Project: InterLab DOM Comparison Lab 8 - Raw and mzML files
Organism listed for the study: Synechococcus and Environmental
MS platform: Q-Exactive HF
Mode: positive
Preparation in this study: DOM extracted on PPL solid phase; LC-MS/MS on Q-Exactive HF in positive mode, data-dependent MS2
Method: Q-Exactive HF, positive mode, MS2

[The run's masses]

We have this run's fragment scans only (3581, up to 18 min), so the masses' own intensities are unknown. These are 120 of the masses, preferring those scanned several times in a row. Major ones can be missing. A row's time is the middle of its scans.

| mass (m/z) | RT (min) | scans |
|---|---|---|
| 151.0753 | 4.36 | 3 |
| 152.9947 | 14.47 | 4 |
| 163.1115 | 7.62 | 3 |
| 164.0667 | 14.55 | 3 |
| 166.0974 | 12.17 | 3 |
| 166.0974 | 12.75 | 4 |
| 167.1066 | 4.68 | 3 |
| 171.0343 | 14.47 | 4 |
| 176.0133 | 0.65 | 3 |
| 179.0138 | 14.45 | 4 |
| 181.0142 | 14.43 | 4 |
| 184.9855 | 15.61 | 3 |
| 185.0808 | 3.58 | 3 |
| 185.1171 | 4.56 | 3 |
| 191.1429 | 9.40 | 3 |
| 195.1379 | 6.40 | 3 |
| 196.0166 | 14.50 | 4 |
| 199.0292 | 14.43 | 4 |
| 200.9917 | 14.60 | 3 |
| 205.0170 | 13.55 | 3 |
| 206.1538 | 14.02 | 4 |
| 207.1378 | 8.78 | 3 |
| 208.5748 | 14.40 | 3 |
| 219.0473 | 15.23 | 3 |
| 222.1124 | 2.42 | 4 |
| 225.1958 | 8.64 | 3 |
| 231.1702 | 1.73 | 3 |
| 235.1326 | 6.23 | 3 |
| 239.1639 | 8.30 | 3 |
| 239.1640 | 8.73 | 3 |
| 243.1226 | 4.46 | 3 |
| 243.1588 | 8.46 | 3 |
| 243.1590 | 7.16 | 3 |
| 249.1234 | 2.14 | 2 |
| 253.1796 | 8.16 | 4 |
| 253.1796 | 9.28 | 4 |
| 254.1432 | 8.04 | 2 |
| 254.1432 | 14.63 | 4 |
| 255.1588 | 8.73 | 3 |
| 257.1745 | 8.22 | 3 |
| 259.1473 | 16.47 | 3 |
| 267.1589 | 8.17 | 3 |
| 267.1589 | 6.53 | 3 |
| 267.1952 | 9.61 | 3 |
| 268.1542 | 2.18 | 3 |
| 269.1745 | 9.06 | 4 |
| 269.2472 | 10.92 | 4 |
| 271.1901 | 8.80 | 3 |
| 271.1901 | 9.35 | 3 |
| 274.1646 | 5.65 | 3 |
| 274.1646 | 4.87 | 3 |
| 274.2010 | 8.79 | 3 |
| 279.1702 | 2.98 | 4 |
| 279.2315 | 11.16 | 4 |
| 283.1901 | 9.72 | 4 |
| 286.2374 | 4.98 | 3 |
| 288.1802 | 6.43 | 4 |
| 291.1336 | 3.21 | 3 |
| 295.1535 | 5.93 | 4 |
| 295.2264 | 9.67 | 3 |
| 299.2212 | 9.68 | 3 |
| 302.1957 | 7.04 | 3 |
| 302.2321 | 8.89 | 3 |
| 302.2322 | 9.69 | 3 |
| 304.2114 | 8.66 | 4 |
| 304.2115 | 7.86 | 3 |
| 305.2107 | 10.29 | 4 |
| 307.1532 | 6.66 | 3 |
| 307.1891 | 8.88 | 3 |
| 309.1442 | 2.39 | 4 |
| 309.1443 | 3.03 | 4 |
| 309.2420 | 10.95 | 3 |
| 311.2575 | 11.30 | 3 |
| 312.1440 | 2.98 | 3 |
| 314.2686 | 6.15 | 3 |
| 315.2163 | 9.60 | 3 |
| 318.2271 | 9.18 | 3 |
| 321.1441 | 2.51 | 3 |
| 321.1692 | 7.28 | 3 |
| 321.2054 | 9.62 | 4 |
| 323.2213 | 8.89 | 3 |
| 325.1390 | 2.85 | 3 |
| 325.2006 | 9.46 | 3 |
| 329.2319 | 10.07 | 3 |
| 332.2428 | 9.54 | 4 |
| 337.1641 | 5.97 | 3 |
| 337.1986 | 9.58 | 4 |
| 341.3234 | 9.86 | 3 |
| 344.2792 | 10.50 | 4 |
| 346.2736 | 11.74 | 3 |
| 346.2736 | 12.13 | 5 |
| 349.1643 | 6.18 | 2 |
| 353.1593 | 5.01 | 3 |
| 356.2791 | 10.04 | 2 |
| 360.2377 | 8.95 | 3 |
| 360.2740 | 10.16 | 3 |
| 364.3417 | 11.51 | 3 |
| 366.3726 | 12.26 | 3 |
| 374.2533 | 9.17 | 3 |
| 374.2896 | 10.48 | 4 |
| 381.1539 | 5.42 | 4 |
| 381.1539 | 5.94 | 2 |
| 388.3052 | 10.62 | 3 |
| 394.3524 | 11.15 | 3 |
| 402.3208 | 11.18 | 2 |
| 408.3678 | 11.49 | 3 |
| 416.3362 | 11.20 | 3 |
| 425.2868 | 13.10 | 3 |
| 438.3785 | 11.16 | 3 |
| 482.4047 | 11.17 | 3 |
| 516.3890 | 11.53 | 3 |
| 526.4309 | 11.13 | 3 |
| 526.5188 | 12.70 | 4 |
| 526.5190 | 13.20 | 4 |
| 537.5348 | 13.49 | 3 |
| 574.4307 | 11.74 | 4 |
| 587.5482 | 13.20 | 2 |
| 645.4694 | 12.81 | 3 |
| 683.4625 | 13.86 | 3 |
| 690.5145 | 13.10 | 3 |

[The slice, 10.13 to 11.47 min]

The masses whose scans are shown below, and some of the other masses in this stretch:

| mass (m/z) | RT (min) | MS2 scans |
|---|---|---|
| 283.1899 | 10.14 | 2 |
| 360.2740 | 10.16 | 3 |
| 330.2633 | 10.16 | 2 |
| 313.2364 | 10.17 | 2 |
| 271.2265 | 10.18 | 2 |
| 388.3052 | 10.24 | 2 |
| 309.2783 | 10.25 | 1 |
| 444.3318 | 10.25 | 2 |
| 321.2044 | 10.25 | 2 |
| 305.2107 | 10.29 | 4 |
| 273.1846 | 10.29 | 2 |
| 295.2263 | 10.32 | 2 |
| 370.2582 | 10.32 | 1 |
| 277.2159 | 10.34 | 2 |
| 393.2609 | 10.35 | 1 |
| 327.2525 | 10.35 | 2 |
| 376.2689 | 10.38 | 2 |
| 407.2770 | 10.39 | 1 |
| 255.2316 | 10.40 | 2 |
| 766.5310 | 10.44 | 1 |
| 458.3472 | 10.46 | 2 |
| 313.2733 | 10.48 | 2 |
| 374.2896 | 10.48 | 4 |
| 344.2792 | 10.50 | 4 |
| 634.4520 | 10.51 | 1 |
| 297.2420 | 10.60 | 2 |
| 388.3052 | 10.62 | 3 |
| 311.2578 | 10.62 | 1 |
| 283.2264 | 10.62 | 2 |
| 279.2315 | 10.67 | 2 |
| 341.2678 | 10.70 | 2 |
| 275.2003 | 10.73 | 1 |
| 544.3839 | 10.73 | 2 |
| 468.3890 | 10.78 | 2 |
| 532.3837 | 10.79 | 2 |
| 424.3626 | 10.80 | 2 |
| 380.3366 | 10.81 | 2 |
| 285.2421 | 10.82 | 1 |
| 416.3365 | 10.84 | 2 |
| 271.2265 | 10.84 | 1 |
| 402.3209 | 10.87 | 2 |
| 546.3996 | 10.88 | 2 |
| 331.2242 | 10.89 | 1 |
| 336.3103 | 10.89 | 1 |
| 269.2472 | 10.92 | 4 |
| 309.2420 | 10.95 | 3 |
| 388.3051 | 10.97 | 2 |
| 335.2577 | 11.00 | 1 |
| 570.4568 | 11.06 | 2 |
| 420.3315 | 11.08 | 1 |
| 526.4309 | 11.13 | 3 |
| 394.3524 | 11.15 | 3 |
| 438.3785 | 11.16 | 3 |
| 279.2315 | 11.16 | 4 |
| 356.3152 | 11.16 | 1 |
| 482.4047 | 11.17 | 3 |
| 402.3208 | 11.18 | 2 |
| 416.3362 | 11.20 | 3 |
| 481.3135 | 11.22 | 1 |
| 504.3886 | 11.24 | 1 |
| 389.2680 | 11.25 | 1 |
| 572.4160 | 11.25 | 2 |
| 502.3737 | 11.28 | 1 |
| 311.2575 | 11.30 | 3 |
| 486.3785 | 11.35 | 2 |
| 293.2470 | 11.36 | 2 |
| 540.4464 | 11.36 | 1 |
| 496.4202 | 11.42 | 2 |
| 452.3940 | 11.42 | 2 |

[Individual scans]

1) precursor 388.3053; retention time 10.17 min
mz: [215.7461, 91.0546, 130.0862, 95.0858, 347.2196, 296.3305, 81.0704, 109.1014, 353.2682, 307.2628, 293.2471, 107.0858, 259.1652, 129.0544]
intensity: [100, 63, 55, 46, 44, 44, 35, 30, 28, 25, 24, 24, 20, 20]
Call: Best ion formula, uncertain: C21H42NO5+. A better scan would help confirm this. Estimated probability 0.77.

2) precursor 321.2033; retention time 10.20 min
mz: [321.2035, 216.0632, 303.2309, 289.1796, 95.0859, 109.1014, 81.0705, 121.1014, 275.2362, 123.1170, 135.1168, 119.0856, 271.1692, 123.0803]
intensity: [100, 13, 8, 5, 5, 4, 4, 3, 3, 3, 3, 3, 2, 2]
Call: The ion is C17H30NaO4+. Another ion of the same compound would help confirm this. Estimated probability 0.97.

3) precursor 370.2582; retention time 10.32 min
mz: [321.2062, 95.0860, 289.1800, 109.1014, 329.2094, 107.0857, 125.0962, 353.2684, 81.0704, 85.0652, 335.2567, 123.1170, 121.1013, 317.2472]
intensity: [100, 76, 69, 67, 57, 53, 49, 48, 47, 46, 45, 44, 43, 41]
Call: Likely formula C20H32O5 ([M+NH4]+, ion C20H36NO5+). Estimated probability 0.84.

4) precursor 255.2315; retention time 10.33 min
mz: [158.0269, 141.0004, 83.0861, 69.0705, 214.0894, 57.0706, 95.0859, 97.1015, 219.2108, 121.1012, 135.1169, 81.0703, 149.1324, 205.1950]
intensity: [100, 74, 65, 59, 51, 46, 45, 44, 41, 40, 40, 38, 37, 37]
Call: Peaks explained: 95.0859 C7H11+, 83.0861 C6H11+, 69.0705 C5H9+, 57.0706 C4H9+. The ion is C16H31O2+. Estimated probability 1.00. Class: Fatty Acyls.

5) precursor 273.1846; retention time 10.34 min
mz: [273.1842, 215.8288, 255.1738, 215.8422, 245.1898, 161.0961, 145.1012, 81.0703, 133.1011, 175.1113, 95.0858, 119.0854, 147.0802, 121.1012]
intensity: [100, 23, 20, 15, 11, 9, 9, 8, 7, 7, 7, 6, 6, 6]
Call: The ion is C18H25O2+. Estimated probability 0.99.

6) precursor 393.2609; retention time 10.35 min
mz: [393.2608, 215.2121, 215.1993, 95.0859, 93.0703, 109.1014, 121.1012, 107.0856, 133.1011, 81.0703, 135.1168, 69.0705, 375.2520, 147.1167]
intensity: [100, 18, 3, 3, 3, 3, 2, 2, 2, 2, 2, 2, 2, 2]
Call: Likely formula C21H38O5 ([M+Na]+, ion C21H38NaO5+). Another ion of the same compound would help confirm this. Estimated probability 0.87.

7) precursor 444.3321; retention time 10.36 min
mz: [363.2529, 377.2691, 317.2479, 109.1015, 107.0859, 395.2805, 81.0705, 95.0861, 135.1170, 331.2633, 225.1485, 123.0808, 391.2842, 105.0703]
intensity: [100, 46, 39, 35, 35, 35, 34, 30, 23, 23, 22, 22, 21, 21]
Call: Best ion formula, uncertain: C24H46NO6+. Estimated probability 0.58.

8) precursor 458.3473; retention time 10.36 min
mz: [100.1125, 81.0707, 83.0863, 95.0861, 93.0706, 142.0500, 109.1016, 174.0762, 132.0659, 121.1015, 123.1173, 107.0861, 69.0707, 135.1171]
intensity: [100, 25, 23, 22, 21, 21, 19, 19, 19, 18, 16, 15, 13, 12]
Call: Best ion formula, uncertain: C25H48NO6+. Estimated probability 0.61.

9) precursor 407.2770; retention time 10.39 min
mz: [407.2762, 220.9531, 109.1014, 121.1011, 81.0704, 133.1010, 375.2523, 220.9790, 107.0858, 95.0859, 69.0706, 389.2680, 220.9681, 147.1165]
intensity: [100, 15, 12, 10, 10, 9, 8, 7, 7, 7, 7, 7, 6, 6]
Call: Best ion formula, uncertain: C22H40NaO5+. Another ion of the same compound would help confirm this. Estimated probability 0.51.

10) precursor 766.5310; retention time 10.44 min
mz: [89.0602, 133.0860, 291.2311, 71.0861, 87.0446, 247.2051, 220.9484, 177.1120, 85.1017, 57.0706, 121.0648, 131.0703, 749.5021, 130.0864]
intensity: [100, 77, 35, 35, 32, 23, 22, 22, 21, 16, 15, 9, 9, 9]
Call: Tentatively CCCCCCCCCc1ccc(OCCOCCOCCOCCOCCOCCOCCOCCOCCOCCOCCOCCO)cc1 or a related isomer (C39H72O13, [M+NH4]+). Estimated probability 0.52.
Possible structures for C39H72O13 [M+NH4]+ (probability): 33% CCCCCCCCCc1ccc(OCCOCCOCCOCCOCCOCCOCCOCCOCCOCCOCCOCCO)cc1; 4% CCCCCCC(C)(C)c1ccc(OCCOCCOCCOCCOCCOCCOCCOCCOCCOCCOCCOCCO)cc1; 63% other

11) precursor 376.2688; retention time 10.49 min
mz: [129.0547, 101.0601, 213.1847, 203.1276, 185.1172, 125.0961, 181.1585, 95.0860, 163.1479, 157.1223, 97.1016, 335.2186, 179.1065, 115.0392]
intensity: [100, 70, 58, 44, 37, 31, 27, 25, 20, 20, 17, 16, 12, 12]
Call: Peaks explained: 213.1847 C13H25O2+, 129.0547 C6H9O3+, 101.0601 C5H9O2+. Likely formula C19H34O6 ([M+NH4]+, ion C19H38NO6+). Estimated probability 0.89.

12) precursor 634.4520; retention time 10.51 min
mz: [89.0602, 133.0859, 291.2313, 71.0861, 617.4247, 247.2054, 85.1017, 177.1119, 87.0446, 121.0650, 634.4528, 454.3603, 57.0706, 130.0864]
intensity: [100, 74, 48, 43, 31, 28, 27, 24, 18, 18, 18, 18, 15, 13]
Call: Fragments: 247.2054 C17H27O+, 177.1119 C8H17O4+, 133.0859 C6H13O3+, 89.0602 C4H9O2+, 85.1017 C6H13+, 71.0861 C5H11+. Tentatively Nonoxynol-9, CCCCCCCCCc1ccc(OCCOCCOCCOCCOCCOCCOCCOCCOCCO)cc1 (C33H60O10, [M+NH4]+). Estimated probability 0.53.
Possible structures for C33H60O10 [M+NH4]+ (probability): 53% Nonoxynol-9, CCCCCCCCCc1ccc(OCCOCCOCCOCCOCCOCCOCCOCCOCCO)cc1; 8% CCCCCCC(C)(C)c1ccc(OCCOCCOCCOCCOCCOCCOCCOCCOCCO)cc1; 6% CCC(C)CC(C)(CC)c1ccc(OCCOCCOCCOCCOCCOCCOCCOCCOCCO)cc1; 6% CCC(C)CCC(CC)c1ccc(OCCOCCOCCOCCOCCOCCOCCOCCOCCO)cc1; 27% other

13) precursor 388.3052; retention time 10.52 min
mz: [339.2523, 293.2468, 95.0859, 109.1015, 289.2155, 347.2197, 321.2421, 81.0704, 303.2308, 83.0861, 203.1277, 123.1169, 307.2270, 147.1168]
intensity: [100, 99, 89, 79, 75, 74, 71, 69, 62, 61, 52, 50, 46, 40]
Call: Assigned product ions: 321.2421 C20H33O3+, 109.1015 C8H13+, 95.0859 C7H11+, 81.0704 C6H9+. Likely formula C21H38O5 ([M+NH4]+, ion C21H42NO5+). Estimated probability 0.96. Class: Fatty Acyls.

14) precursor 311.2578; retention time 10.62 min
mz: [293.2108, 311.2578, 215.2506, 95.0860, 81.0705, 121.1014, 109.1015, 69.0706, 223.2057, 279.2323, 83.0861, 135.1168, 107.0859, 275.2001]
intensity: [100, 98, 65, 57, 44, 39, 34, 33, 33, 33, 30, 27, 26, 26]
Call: The ion is C19H35O3+. Estimated probability 1.00.

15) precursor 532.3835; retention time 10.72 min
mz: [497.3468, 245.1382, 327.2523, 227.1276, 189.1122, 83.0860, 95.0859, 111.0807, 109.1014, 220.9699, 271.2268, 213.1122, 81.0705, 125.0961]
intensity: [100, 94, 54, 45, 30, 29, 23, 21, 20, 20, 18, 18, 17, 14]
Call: Best ion formula, uncertain: C28H54NO8+.

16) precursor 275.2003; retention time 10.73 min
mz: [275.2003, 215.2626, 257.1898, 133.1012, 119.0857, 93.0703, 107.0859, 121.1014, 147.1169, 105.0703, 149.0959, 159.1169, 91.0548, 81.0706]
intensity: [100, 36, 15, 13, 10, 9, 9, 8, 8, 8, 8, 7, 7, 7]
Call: Fragments: 257.1898 C18H25O+, 133.1012 C10H13+. The ion is C18H27O2+. Estimated probability 1.00.

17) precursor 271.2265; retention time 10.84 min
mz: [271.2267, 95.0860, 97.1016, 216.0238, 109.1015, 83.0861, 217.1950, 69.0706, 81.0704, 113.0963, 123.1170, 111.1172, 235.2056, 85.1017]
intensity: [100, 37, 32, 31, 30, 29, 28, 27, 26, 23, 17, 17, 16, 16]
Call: Fragments: 109.1015 C8H13+, 97.1016 C7H13+, 95.0860 C7H11+. Likely formula C16H30O3 ([M+H]+, ion C16H31O3+). Estimated probability 0.88.

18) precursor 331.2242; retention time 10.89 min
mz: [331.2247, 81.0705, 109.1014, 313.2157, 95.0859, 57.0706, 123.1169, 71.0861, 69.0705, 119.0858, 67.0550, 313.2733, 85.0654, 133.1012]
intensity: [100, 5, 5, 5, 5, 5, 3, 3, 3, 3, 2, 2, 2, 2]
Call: Best ion formula, uncertain: C19H32NaO3+. Another ion of the same compound would help confirm this. Estimated probability 0.84.

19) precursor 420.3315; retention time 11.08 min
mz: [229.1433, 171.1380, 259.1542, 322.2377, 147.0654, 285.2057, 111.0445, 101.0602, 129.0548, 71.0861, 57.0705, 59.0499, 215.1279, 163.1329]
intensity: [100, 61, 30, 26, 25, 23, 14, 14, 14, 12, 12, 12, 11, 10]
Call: Fragment formulas: 322.2377 C19H32NO3+, 229.1433 C12H21O4+, 171.1380 C10H19O2+. Best ion formula, uncertain: C22H46NO6+. Estimated probability 0.69.

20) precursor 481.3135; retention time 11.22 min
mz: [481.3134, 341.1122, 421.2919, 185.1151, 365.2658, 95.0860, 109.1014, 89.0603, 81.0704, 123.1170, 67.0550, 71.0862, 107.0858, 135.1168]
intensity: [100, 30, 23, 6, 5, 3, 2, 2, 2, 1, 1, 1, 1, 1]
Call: Likely formula C25H46O7 ([M+Na]+, ion C25H46NaO7+). Estimated probability 0.96.

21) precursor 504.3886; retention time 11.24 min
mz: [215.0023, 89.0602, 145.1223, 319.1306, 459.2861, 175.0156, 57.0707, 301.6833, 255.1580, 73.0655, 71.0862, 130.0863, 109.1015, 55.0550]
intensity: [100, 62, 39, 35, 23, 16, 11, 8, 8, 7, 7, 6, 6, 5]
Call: Best ion formula, uncertain: C25H55NNaO7+. Another ion of the same compound would help confirm this.

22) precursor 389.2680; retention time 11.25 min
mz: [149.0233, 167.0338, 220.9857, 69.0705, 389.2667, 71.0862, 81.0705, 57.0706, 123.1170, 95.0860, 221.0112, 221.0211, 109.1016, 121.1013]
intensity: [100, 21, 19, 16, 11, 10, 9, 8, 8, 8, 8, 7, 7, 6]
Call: Assigned ions: 167.0338 C8H7O4+, 149.0233 C8H5O3+. Likely formula C24H36O4 ([M+H]+, ion C24H37O4+). Estimated probability 0.82. Class: Benzene and substituted derivatives.
Possible structures for C24H36O4 [M+H]+ (probability): 13% 2-O-(2-cyclohexylethyl) 1-O-octyl benzene-1,2-dicarboxylate, CCCCCCCCOC(=O)c1ccccc1C(=O)OCCC1CCCCC1; 13% CCCCC(CC)COC(=O)c1ccccc1C(=O)OCCC1CCCCC1; 5% 2-O-(2-ethylcyclohexyl) 1-O-octyl benzene-1,2-dicarboxylate, CCCCCCCCOC(=O)c1ccccc1C(=O)OC1CCCCC1CC; 69% other

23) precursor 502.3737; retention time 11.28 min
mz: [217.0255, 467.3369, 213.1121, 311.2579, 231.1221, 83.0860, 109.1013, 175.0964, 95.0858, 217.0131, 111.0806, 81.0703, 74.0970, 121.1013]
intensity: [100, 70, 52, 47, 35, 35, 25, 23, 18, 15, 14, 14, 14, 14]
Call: The ion is C27H52NO7+. Estimated probability 1.00. Class: Glycerolipids.

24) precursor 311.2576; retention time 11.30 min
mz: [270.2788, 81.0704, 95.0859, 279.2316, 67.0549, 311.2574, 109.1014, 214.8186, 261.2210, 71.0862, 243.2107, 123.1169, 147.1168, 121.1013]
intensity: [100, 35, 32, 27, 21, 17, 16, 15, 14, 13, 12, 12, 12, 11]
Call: The ion is C19H35O3+. Estimated probability 1.00.

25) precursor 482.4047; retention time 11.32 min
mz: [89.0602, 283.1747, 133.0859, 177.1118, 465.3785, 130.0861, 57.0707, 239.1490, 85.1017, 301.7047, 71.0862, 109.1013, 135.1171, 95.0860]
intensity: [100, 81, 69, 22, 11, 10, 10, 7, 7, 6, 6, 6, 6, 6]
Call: Likely formula C25H52O7 ([M+NH4]+, ion C25H56NO7+). Estimated probability 0.89. Class: Organooxygen compounds.
Possible structures for C25H52O7 [M+NH4]+ (probability): 28% CCCCCCCCCCCCCOCCOCCOCCOCCOCCOCCO; 6% CCCCCCCCCCCC(C)OCCOCCOCCOCCOCCOCCO (in silico); 66% other

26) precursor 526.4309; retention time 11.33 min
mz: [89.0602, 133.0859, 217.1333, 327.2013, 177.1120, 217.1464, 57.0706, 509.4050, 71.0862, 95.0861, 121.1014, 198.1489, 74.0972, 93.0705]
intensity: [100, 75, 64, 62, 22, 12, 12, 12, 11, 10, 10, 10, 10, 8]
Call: Best ion formula, uncertain: C27H60NO8+. This spectrum alone may not be enough to confirm it. Estimated probability 0.71.
Possible structures for C27H56O8 [M+NH4]+ (probability): 23% CCCCCCCCCCCCCOCCOCCOCCOCCOCCOCCOCCO; 6% CC(C)CCCCCCCCCCOCCOCCOCCOCCOCCOCCOCCO; 71% other

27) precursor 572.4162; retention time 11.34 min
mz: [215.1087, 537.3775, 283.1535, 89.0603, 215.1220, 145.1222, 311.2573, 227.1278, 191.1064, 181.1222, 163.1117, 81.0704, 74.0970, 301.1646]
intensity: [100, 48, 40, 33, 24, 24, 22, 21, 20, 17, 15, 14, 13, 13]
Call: The ion is C31H58NO8+. A better scan would help confirm this. Estimated probability 0.94.

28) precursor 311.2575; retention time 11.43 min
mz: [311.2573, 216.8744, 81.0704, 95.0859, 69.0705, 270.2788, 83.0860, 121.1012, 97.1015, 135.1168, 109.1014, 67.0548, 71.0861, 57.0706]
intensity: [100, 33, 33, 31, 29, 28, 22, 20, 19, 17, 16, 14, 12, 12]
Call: The ion is C19H35O3+. Estimated probability 1.00.

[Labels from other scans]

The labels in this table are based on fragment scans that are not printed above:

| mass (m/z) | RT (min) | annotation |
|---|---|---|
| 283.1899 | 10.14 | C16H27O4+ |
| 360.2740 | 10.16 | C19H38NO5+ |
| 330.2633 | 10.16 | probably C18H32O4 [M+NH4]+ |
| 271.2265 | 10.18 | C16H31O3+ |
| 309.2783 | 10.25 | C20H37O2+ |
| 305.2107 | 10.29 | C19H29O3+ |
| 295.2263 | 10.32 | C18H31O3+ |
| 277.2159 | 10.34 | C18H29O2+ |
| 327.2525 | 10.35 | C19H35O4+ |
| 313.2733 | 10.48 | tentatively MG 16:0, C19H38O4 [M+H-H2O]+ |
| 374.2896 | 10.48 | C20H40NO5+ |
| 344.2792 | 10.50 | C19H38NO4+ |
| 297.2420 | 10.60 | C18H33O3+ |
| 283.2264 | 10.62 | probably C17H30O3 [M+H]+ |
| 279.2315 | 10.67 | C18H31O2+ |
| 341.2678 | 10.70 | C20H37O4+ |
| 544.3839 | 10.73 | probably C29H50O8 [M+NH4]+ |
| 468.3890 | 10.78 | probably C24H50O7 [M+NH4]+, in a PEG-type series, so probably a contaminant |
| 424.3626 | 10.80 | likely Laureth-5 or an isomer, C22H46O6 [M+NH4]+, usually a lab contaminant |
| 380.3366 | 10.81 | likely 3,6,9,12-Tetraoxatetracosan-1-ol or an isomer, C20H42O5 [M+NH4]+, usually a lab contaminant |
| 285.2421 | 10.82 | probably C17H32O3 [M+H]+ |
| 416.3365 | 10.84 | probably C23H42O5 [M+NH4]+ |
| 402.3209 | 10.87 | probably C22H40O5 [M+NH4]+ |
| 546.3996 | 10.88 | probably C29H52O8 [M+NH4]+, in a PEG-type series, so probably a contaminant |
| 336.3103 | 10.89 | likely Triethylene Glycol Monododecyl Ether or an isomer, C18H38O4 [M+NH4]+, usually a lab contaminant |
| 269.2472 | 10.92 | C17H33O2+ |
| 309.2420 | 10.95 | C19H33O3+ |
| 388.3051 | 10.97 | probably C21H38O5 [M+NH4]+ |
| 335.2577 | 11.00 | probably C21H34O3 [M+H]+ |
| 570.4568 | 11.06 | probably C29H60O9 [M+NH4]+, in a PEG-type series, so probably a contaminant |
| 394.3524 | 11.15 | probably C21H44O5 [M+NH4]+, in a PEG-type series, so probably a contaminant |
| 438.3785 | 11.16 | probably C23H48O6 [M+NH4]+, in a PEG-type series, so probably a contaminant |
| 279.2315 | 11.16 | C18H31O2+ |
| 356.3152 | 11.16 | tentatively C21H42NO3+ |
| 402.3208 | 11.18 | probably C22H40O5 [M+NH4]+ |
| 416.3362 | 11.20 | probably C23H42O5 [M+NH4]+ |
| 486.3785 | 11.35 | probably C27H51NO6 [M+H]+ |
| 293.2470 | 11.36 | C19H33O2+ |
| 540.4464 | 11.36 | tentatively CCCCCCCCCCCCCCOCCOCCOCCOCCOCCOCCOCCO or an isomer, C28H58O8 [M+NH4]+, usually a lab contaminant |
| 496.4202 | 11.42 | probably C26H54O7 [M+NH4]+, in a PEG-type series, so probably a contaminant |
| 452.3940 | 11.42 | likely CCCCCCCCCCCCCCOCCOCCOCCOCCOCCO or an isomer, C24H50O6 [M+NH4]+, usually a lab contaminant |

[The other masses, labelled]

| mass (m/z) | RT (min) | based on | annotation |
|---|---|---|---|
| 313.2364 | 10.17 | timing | probably [M+H]+ of the molecule that gives 330.2633 (C18H32O4) |
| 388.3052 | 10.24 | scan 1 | tentatively C21H42NO5+ |
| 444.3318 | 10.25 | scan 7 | tentatively C24H46NO6+ |
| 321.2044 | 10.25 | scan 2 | probably C17H30NaO4+ |
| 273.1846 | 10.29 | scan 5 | C18H25O2+ |
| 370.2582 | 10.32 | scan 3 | probably C20H32O5 [M+NH4]+ |
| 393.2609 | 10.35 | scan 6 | probably C21H38O5 [M+Na]+ |
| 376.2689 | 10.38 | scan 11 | probably C19H34O6 [M+NH4]+ |
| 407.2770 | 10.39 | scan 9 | tentatively C22H40NaO5+ |
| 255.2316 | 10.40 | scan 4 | C16H31O2+ |
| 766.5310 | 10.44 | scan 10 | tentatively CCCCCCCCCc1ccc(OCCOCCOCCOCCOCCOCCOCCOCCOCCOCCOCCOCCO)cc1 or an isomer, C39H72O13 [M+NH4]+, usually a lab contaminant |
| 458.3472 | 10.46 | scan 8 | tentatively C25H48NO6+, in a PEG-type series, so probably a contaminant |
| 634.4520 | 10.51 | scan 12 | tentatively Nonoxynol-9, C33H60O10 [M+NH4]+, usually a lab contaminant |
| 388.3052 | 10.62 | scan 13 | probably C21H38O5 [M+NH4]+ |
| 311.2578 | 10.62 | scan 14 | C19H35O3+ |
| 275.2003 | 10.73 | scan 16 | C18H27O2+ |
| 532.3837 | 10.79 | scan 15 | tentatively C28H54NO8+ |
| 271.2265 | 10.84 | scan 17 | probably C16H30O3 [M+H]+ |
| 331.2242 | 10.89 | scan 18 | tentatively C19H32NaO3+ |
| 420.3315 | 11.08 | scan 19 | tentatively C22H46NO6+ |
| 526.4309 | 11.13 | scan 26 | tentatively C27H60NO8+, in a PEG-type series, so probably a contaminant |
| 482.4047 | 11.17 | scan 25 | probably C25H52O7 [M+NH4]+, in a PEG-type series, so probably a contaminant |
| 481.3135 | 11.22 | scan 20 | probably C25H46O7 [M+Na]+ |
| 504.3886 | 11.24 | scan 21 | tentatively C25H55NNaO7+ |
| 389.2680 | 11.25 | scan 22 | probably C24H36O4 [M+H]+ |
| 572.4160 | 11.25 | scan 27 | probably C31H58NO8+ |
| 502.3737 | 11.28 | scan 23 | C27H52NO7+, in a PEG-type series, so probably a contaminant |
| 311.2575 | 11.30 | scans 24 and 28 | C19H35O3+ |

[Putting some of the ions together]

- At 10.16 min, 2 masses probably come from one molecule, C18H32O4: 330.2633 [M+NH4]+ and 313.2364 [M+H]+.